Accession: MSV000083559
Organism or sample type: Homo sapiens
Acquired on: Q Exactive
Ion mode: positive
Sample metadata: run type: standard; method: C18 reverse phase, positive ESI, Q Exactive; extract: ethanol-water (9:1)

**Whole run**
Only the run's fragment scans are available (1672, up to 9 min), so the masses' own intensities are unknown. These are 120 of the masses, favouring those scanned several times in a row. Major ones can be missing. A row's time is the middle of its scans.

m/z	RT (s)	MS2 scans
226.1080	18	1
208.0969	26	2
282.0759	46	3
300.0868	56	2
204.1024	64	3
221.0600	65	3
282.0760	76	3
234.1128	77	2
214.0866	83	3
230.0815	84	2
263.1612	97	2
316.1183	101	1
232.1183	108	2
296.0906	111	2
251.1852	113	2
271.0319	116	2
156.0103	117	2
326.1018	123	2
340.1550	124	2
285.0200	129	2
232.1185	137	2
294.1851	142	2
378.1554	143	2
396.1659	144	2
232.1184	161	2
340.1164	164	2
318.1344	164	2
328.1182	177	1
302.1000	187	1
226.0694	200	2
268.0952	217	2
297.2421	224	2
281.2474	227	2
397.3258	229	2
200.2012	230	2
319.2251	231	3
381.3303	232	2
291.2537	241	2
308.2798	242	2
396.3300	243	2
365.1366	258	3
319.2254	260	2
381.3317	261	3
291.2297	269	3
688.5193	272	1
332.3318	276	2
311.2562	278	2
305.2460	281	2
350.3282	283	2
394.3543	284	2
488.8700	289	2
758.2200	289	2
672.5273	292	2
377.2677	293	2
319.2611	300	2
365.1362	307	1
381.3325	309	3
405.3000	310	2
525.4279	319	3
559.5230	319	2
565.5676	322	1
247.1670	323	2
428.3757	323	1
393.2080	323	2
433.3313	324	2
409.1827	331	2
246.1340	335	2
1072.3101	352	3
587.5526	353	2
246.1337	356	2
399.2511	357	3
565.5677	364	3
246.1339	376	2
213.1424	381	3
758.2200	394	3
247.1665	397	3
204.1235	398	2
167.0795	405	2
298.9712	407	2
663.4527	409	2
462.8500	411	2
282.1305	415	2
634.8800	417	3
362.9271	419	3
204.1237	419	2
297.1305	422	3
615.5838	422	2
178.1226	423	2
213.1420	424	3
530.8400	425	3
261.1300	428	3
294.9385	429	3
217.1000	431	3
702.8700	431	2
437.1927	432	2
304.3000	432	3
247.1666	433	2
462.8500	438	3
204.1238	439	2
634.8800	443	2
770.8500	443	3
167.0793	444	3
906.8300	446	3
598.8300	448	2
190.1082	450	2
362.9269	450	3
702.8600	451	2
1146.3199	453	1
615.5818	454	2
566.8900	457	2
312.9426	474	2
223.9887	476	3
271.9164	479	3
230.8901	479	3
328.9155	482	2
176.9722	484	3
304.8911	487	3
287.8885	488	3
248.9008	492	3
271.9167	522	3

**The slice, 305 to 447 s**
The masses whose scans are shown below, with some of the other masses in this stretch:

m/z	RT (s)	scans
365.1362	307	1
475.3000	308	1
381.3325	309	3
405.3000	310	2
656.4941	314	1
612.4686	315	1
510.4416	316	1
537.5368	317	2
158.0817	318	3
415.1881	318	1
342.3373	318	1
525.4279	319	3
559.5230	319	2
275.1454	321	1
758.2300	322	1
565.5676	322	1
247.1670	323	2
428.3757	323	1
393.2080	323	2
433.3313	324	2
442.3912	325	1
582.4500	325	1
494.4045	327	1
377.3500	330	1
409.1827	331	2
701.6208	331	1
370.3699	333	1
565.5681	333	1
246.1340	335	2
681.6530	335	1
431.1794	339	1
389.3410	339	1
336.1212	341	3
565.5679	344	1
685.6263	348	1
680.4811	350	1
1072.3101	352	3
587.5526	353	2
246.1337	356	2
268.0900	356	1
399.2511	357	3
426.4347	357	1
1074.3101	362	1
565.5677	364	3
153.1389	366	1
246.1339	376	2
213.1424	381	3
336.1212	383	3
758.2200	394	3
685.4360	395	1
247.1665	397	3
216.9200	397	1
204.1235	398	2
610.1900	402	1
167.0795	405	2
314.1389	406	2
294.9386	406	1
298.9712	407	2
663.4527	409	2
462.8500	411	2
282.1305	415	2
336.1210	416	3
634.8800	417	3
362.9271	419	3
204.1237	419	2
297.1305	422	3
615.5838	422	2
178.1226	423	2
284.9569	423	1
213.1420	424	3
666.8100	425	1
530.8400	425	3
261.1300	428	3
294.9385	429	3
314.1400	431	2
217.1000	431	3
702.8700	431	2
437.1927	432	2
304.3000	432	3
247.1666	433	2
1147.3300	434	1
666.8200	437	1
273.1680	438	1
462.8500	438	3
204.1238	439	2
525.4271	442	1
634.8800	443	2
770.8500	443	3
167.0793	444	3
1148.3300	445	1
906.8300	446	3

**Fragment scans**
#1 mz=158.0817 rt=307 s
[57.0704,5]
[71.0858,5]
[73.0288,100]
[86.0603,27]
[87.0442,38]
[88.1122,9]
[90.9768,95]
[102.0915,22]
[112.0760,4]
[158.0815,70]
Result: Ion formula probably C7H12NO3+. (p = 0.81).
Fragment ions:
- 158.0815 C7H12NO3+ precursor
- 112.0760 C6H10NO+ loss of CH2O2
- 102.0915 C5H12NO+ loss of C2O2
- 87.0442 C4H7O2+ loss of C3H5NO
- 86.0603 C4H8NO+ loss of C3H4O2
- 73.0288 C3H5O2+ loss of C4H7NO
- 71.0858 C5H11+ loss of C2HNO3
- 57.0704 C4H9+ loss of C3H3NO3

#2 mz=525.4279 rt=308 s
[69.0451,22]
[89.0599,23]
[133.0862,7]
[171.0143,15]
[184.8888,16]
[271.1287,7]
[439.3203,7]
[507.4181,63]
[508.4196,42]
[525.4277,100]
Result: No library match. No formula scored well. Mass differences fit H2O to 507.4181. By mass alone: 89.0599 C4H9O2+, 69.0451 C3H5N2+. Commonly read as 89.0599 (polyethylene glycol unit), though other structures fit.

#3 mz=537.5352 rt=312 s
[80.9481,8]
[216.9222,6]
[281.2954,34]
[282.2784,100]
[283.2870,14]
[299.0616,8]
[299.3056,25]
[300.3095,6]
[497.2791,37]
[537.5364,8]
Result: Tentatively N-[2-(hexadecanoylamino)ethyl]hexadecanamide, CCCCCCCCCCCCCCCC(=O)NCCNC(=O)CCCCCCCCCCCCCCC or a related isomer (C34H68N2O2, [M+H]+). A better scan would help confirm this. (p = 0.68).
Fragment ions:
- 537.5364 C34H69N2O2+ precursor
- 299.3056 C18H39N2O+
- 282.2784 C18H36NO+
- 281.2954 C18H37N2+

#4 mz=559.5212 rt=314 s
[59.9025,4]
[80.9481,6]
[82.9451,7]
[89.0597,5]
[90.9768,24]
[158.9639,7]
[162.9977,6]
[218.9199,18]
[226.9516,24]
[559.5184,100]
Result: Reads as inorganic or metal-containing ion. (p = 0.80)

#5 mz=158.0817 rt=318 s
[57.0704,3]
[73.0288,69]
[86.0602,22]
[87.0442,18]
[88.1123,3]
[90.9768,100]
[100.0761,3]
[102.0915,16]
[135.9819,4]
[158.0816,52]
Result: Ion formula probably C7H12NO3+. (p = 0.81).
Fragment ions:
- 158.0816 C7H12NO3+ precursor
- 102.0915 C5H12NO+ loss of C2O2
- 87.0442 C4H7O2+ loss of C3H5NO
- 86.0602 C4H8NO+ loss of C3H4O2
- 73.0288 C3H5O2+ loss of C4H7NO

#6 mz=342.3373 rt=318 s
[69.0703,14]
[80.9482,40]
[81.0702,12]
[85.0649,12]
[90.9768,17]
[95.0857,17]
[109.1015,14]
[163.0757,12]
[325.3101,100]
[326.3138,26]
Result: Composition C21H44NO2+; not identified further. (p = 0.99).
Fragment ions:
- 325.3101 C21H41O2+ loss of NH3
- 109.1015 C8H13+
- 95.0857 C7H11+
- 85.0649 C5H9O+
- 81.0702 C6H9+
- 69.0703 C5H9+

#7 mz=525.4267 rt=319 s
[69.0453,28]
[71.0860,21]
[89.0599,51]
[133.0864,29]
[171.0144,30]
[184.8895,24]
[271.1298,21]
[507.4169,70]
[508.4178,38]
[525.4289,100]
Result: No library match. No formula scored well. Mass differences fit H2O to 507.4169. By mass alone: 89.0599 C4H9O2+, 71.0860 C5H11+, 69.0453 C3H5N2+. Commonly read as 89.0599 (polyethylene glycol unit), though other structures fit.

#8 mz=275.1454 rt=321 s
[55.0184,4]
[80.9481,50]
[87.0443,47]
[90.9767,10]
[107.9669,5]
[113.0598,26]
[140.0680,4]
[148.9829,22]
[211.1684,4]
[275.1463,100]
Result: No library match. No formula scored well. By mass alone: 55.0184 C3H3O+.

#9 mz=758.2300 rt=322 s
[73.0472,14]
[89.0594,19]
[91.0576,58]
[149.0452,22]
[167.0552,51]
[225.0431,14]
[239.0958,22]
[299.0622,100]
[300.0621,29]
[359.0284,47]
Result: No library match. No formula scored well. By mass alone: 89.0594 C4H9O2+. Commonly read as 89.0594 (polyethylene glycol unit), though other structures fit.

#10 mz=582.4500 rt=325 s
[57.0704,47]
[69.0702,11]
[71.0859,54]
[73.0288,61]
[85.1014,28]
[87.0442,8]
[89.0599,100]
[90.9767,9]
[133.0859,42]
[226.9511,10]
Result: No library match. Formula candidates: C30H65NO7P+ 0.35. By mass alone: 89.0599 C4H9O2+, 87.0442 C4H7O2+, 85.1014 C6H13+, 73.0288 C3H5O2+, 71.0859 C5H11+, 69.0702 C5H9+, 57.0704 C4H9+. Commonly read as 89.0599 (polyethylene glycol unit), though other structures fit.

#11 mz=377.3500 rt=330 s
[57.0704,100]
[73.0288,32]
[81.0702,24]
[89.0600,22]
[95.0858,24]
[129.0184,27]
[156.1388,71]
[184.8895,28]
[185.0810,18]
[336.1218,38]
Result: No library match. No formula scored well. By mass alone: 156.1388 C9H18NO+, 95.0858 C7H11+, 89.0600 C4H9O2+, 81.0702 C6H9+, 73.0288 C3H5O2+, 57.0704 C4H9+. Commonly read as 89.0600 (polyethylene glycol unit), though other structures fit.

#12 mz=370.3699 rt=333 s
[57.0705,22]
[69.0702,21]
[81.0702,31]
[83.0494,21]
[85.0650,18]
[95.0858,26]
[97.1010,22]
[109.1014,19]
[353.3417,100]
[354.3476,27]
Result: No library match. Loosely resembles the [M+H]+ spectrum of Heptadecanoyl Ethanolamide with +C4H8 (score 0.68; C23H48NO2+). Formula candidates: C23H48NO2+ 0.75. The first would be C23H47NO2 as [M+H]+. Under C23H48NO2+: assigned product ions: 353.3417 C23H45O2+, 109.1014 C8H13+, 97.1010 C7H13+, 95.0858 C7H11+, 85.0650 C5H9O+, 83.0494 C5H7O+, 81.0702 C6H9+, 69.0702 C5H9+, 57.0705 C4H9+.

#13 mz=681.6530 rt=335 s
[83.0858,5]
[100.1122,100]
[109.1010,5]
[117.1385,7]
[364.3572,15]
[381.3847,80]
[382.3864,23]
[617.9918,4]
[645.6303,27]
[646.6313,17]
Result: Tentatively CCCCCCC(O)CCCCCCCCCCC(=O)NCCCCCCNC(=O)CCCCCCCCCCC(O)CCCCCC or a related isomer (C42H84N2O4, [M+H]+). (p = 0.56).
Fragment ions:
- 645.6303 C42H81N2O2+ loss of 2 H2O
- 381.3847 C24H49N2O+
- 364.3572 C24H46NO+
- 117.1385 C6H17N2+
- 109.1010 C8H13+
- 100.1122 C6H14N+
- 83.0858 C6H11+

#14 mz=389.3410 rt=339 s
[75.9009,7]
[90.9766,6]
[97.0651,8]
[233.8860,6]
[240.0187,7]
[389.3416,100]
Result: Ion formula probably C24H46NaO2+. This ion alone may not settle the call.

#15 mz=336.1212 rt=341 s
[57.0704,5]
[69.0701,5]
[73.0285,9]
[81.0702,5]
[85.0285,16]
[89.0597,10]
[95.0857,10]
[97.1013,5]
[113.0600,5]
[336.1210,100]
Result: Likely Coumarin 314, CCOC(=O)c1cc2cc3c4c(c2oc1=O)CCCN4CCC3 (C18H19NO4, [M+Na]+). This ion alone may not settle the call. (p = 0.85).
Fragment ions:
- 336.1210 C18H19NNaO4+ precursor
- 113.0600 C6H9O2+
- 97.1013 C7H13+
- 95.0857 C7H11+
- 85.0285 C4H5O2+
- 81.0702 C6H9+
- 73.0285 C3H5O2+
- 69.0701 C5H9+
- 57.0704 C4H9+

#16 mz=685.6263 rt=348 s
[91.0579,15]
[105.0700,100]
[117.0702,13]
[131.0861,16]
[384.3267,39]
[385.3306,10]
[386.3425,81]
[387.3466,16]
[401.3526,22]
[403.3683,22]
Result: Ion C44H81N2O3+, likely [M+H]+ of C44H80N2O3; structure open. (p = 0.81).
Fragment ions:
- 403.3683 C26H47N2O+
- 401.3526 C26H45N2O+
- 386.3425 C26H44NO+
- 384.3267 C26H42NO+
- 131.0861 C10H11+
- 117.0702 C9H9+
- 105.0700 C8H9+

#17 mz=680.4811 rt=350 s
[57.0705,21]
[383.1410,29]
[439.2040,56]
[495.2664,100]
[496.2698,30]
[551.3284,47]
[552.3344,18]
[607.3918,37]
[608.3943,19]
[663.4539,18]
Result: Likely Tris(2,4-di-tert-butylphenyl)phosphate, CC(C)(C)c1ccc(OP(=O)(Oc2ccc(C(C)(C)C)cc2C(C)(C)C)Oc2ccc(C(C)(C)C)cc2C(C)(C)C)c(C(C)(C)C)c1 (C42H63O4P, [M+NH4]+). (p = 0.86).
Chance of each structure for C42H63O4P [M+NH4]+:
- Tris(2,4-di-tert-butylphenyl)phosphate, CC(C)(C)c1ccc(OP(=O)(Oc2ccc(C(C)(C)C)cc2C(C)(C)C)Oc2ccc(C(C)(C)C)cc2C(C)(C)C)c(C(C)(C)C)c1 (0.86)
- none of these (0.14)
Fragment ions:
- 663.4539 C42H64O4P+ loss of NH3
- 607.3918 C38H56O4P+ loss of C4H11N
- 551.3284 C34H48O4P+ loss of C8H19N
- 495.2664 C30H40O4P+ loss of C12H27N
- 439.2040 C26H32O4P+
- 383.1410 C22H24O4P+
- 57.0705 C4H9+

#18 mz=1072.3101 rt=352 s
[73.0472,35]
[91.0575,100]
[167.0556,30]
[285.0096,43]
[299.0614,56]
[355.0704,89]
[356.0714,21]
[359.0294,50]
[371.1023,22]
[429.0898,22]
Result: Reads as siloxane background ion. (p = 0.95)

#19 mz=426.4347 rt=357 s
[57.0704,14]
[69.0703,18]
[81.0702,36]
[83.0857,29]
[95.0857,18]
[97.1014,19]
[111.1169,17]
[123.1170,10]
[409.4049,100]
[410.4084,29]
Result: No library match. No formula scored well. By mass alone: 123.1170 C9H15+, 111.1169 C8H15+, 97.1014 C7H13+, 95.0857 C7H11+, 83.0857 C6H11+, 81.0702 C6H9+, 69.0703 C5H9+, 57.0704 C4H9+.

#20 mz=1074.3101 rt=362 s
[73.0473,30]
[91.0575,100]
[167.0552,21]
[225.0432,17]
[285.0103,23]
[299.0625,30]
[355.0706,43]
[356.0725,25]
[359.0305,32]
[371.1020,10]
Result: Reads as siloxane background ion. (p = 0.95)

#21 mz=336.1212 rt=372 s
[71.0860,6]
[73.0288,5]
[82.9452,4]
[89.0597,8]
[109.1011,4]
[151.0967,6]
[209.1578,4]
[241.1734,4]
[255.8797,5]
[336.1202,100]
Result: Ion formula probably C18H19NNaO4+.

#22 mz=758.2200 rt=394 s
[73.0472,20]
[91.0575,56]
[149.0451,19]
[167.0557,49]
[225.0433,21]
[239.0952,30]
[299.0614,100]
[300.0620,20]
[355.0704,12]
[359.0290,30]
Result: Reads as siloxane background ion. (p = 0.95)

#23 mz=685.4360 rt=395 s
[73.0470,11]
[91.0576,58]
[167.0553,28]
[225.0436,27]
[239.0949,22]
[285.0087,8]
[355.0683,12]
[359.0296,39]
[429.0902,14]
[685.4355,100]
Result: Reads as siloxane background ion. (p = 0.95)

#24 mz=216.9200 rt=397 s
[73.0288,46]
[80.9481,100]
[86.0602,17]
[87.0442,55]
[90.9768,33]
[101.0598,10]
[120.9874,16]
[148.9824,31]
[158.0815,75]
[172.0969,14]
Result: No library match. No formula scored well.

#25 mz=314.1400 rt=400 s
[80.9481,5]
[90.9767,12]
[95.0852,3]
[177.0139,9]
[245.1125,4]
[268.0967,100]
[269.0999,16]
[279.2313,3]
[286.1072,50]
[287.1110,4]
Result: [M+H]+ of C18H19NO4; probably Coumarin 314, CCOC(=O)c1cc2cc3c4c(c2oc1=O)CCCN4CCC3 or a near isomer. (p = 0.88).
Chance of each structure for C18H19NO4 [M+H]+:
- Coumarin 314, CCOC(=O)c1cc2cc3c4c(c2oc1=O)CCCN4CCC3 (0.43)
- none of these (0.57)
Fragment ions:
- 286.1072 C16H16NO4+ loss of C2H4
- 268.0967 C16H14NO3+ loss of C2H6O

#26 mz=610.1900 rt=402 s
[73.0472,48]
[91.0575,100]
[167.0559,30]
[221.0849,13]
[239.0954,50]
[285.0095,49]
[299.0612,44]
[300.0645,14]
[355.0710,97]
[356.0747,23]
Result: Reads as siloxane background ion. (p = 0.95)

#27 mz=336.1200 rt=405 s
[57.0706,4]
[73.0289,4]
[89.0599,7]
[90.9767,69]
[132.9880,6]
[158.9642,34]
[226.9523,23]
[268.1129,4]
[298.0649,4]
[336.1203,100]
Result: Composition C18H19NNaO4+; not identified further. This ion alone may not settle the call.

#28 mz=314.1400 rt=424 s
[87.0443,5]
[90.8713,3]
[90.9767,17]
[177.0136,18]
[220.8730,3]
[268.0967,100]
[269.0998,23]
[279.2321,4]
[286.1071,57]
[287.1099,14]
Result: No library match. Formula candidates: C18H20NO4+ 0.62. The first would be C18H19NO4 as [M+H]+. Under C18H20NO4+: assigned product ions: 286.1071 C16H16NO4+, 268.0967 C16H14NO3+, 87.0443 C4H7O2+.

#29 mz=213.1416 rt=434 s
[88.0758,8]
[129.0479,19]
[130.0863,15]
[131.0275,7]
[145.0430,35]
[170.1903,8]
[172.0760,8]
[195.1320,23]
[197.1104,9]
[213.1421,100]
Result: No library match. No formula scored well. Mass differences fit H2O to 195.1320.

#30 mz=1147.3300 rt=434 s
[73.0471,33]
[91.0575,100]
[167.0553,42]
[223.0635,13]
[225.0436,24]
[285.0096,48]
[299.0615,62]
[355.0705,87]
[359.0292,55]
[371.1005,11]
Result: Reads as siloxane background ion. (p = 0.95)

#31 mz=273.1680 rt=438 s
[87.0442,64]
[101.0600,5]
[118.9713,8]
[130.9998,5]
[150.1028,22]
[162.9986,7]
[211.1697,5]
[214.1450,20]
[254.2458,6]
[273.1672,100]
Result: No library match. No formula scored well. By mass alone: 87.0442 C4H7O2+.

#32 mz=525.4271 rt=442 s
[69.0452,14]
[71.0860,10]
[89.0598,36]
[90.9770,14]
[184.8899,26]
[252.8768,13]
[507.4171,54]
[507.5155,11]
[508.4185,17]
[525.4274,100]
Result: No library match. No formula scored well. Mass differences fit H2O to 507.4171. By mass alone: 89.0598 C4H9O2+, 71.0860 C5H11+, 69.0452 C3H5N2+. Commonly read as 89.0598 (polyethylene glycol unit), though other structures fit.

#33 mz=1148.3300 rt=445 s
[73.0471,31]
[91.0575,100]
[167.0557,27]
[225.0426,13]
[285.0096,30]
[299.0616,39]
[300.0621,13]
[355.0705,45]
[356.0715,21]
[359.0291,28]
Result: Reads as siloxane background ion. (p = 0.95)

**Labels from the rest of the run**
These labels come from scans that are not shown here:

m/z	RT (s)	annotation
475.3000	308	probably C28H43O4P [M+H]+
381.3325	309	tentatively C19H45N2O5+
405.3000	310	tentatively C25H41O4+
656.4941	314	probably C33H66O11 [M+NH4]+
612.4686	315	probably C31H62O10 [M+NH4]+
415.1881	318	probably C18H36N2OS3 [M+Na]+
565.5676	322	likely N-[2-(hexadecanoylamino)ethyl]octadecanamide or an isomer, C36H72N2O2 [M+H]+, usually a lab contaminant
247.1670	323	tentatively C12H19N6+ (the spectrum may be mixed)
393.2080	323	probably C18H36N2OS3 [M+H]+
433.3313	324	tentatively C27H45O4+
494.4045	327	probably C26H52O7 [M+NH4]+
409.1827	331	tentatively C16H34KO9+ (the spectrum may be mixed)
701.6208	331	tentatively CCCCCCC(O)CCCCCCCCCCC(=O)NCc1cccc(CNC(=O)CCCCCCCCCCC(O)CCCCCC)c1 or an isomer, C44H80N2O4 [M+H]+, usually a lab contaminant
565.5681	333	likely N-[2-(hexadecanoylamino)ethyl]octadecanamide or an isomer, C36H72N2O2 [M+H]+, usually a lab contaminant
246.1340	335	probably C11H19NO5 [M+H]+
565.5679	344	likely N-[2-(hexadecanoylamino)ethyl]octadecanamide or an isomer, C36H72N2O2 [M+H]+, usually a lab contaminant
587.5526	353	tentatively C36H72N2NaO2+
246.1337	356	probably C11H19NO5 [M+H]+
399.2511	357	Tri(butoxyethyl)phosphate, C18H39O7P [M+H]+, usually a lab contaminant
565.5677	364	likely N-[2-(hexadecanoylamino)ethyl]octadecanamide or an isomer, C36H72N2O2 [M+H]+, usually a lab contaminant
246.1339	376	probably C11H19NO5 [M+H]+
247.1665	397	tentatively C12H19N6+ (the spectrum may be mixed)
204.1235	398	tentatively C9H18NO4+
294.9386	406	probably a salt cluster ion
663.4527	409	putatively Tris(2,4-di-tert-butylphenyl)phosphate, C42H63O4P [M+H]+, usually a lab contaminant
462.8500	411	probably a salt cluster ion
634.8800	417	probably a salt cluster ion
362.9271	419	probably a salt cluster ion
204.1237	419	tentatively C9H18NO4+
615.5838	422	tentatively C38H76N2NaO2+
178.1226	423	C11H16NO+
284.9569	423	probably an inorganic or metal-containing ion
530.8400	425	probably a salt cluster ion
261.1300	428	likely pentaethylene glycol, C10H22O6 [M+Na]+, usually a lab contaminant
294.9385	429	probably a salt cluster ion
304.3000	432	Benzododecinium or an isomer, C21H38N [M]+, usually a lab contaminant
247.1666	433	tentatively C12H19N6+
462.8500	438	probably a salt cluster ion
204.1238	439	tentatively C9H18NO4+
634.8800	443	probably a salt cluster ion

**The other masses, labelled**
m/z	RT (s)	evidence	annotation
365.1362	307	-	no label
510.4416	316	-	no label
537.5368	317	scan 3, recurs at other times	tentatively N-[2-(hexadecanoylamino)ethyl]hexadecanamide or an isomer, C34H68N2O2 [M+H]+, usually a lab contaminant (perhaps background, or a peak's tail)
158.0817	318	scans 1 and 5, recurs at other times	tentatively C7H12NO3+ (perhaps background, or a peak's tail)
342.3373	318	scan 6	C21H44NO2+
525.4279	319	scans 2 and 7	no label
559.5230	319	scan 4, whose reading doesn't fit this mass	no label
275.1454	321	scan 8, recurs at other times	no label (perhaps background, or a peak's tail)
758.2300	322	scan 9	no label
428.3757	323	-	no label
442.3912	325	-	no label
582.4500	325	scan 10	no label
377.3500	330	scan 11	no label
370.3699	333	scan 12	no label
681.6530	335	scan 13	tentatively CCCCCCC(O)CCCCCCCCCCC(=O)NCCCCCCNC(=O)CCCCCCCCCCC(O)CCCCCC or an isomer, C42H84N2O4 [M+H]+, usually a lab contaminant
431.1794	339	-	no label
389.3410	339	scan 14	tentatively C24H46NaO2+
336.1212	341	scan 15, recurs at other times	likely Coumarin 314, C18H19NO4 [M+Na]+, usually a lab contaminant (perhaps background, or a peak's tail)
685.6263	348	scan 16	probably C44H80N2O3 [M+H]+
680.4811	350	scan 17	likely Tris(2,4-di-tert-butylphenyl)phosphate, C42H63O4P [M+NH4]+, usually a lab contaminant
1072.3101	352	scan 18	probably a siloxane background ion
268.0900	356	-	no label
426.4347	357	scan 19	no label
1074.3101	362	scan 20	probably a siloxane background ion
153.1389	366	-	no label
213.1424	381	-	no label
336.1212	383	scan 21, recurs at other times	tentatively C18H19NNaO4+ (perhaps background, or a peak's tail)
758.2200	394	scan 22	probably a siloxane background ion
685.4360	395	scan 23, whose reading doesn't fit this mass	no label
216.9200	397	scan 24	no label
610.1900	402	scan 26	probably a siloxane background ion
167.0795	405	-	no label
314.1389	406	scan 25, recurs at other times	likely Coumarin 314 or an isomer, C18H19NO4 [M+H]+, usually a lab contaminant (perhaps background, or a peak's tail)
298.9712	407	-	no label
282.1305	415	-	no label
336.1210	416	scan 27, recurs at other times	probably C18H19NNaO4+ (perhaps background, or a peak's tail)
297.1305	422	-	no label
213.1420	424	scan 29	no label
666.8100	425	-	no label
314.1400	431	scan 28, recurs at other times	no label (perhaps background, or a peak's tail)
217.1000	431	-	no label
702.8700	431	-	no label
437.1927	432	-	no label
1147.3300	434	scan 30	probably a siloxane background ion
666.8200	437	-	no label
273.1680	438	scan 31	no label
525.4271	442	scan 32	no label
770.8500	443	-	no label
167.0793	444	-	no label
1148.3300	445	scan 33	probably a siloxane background ion
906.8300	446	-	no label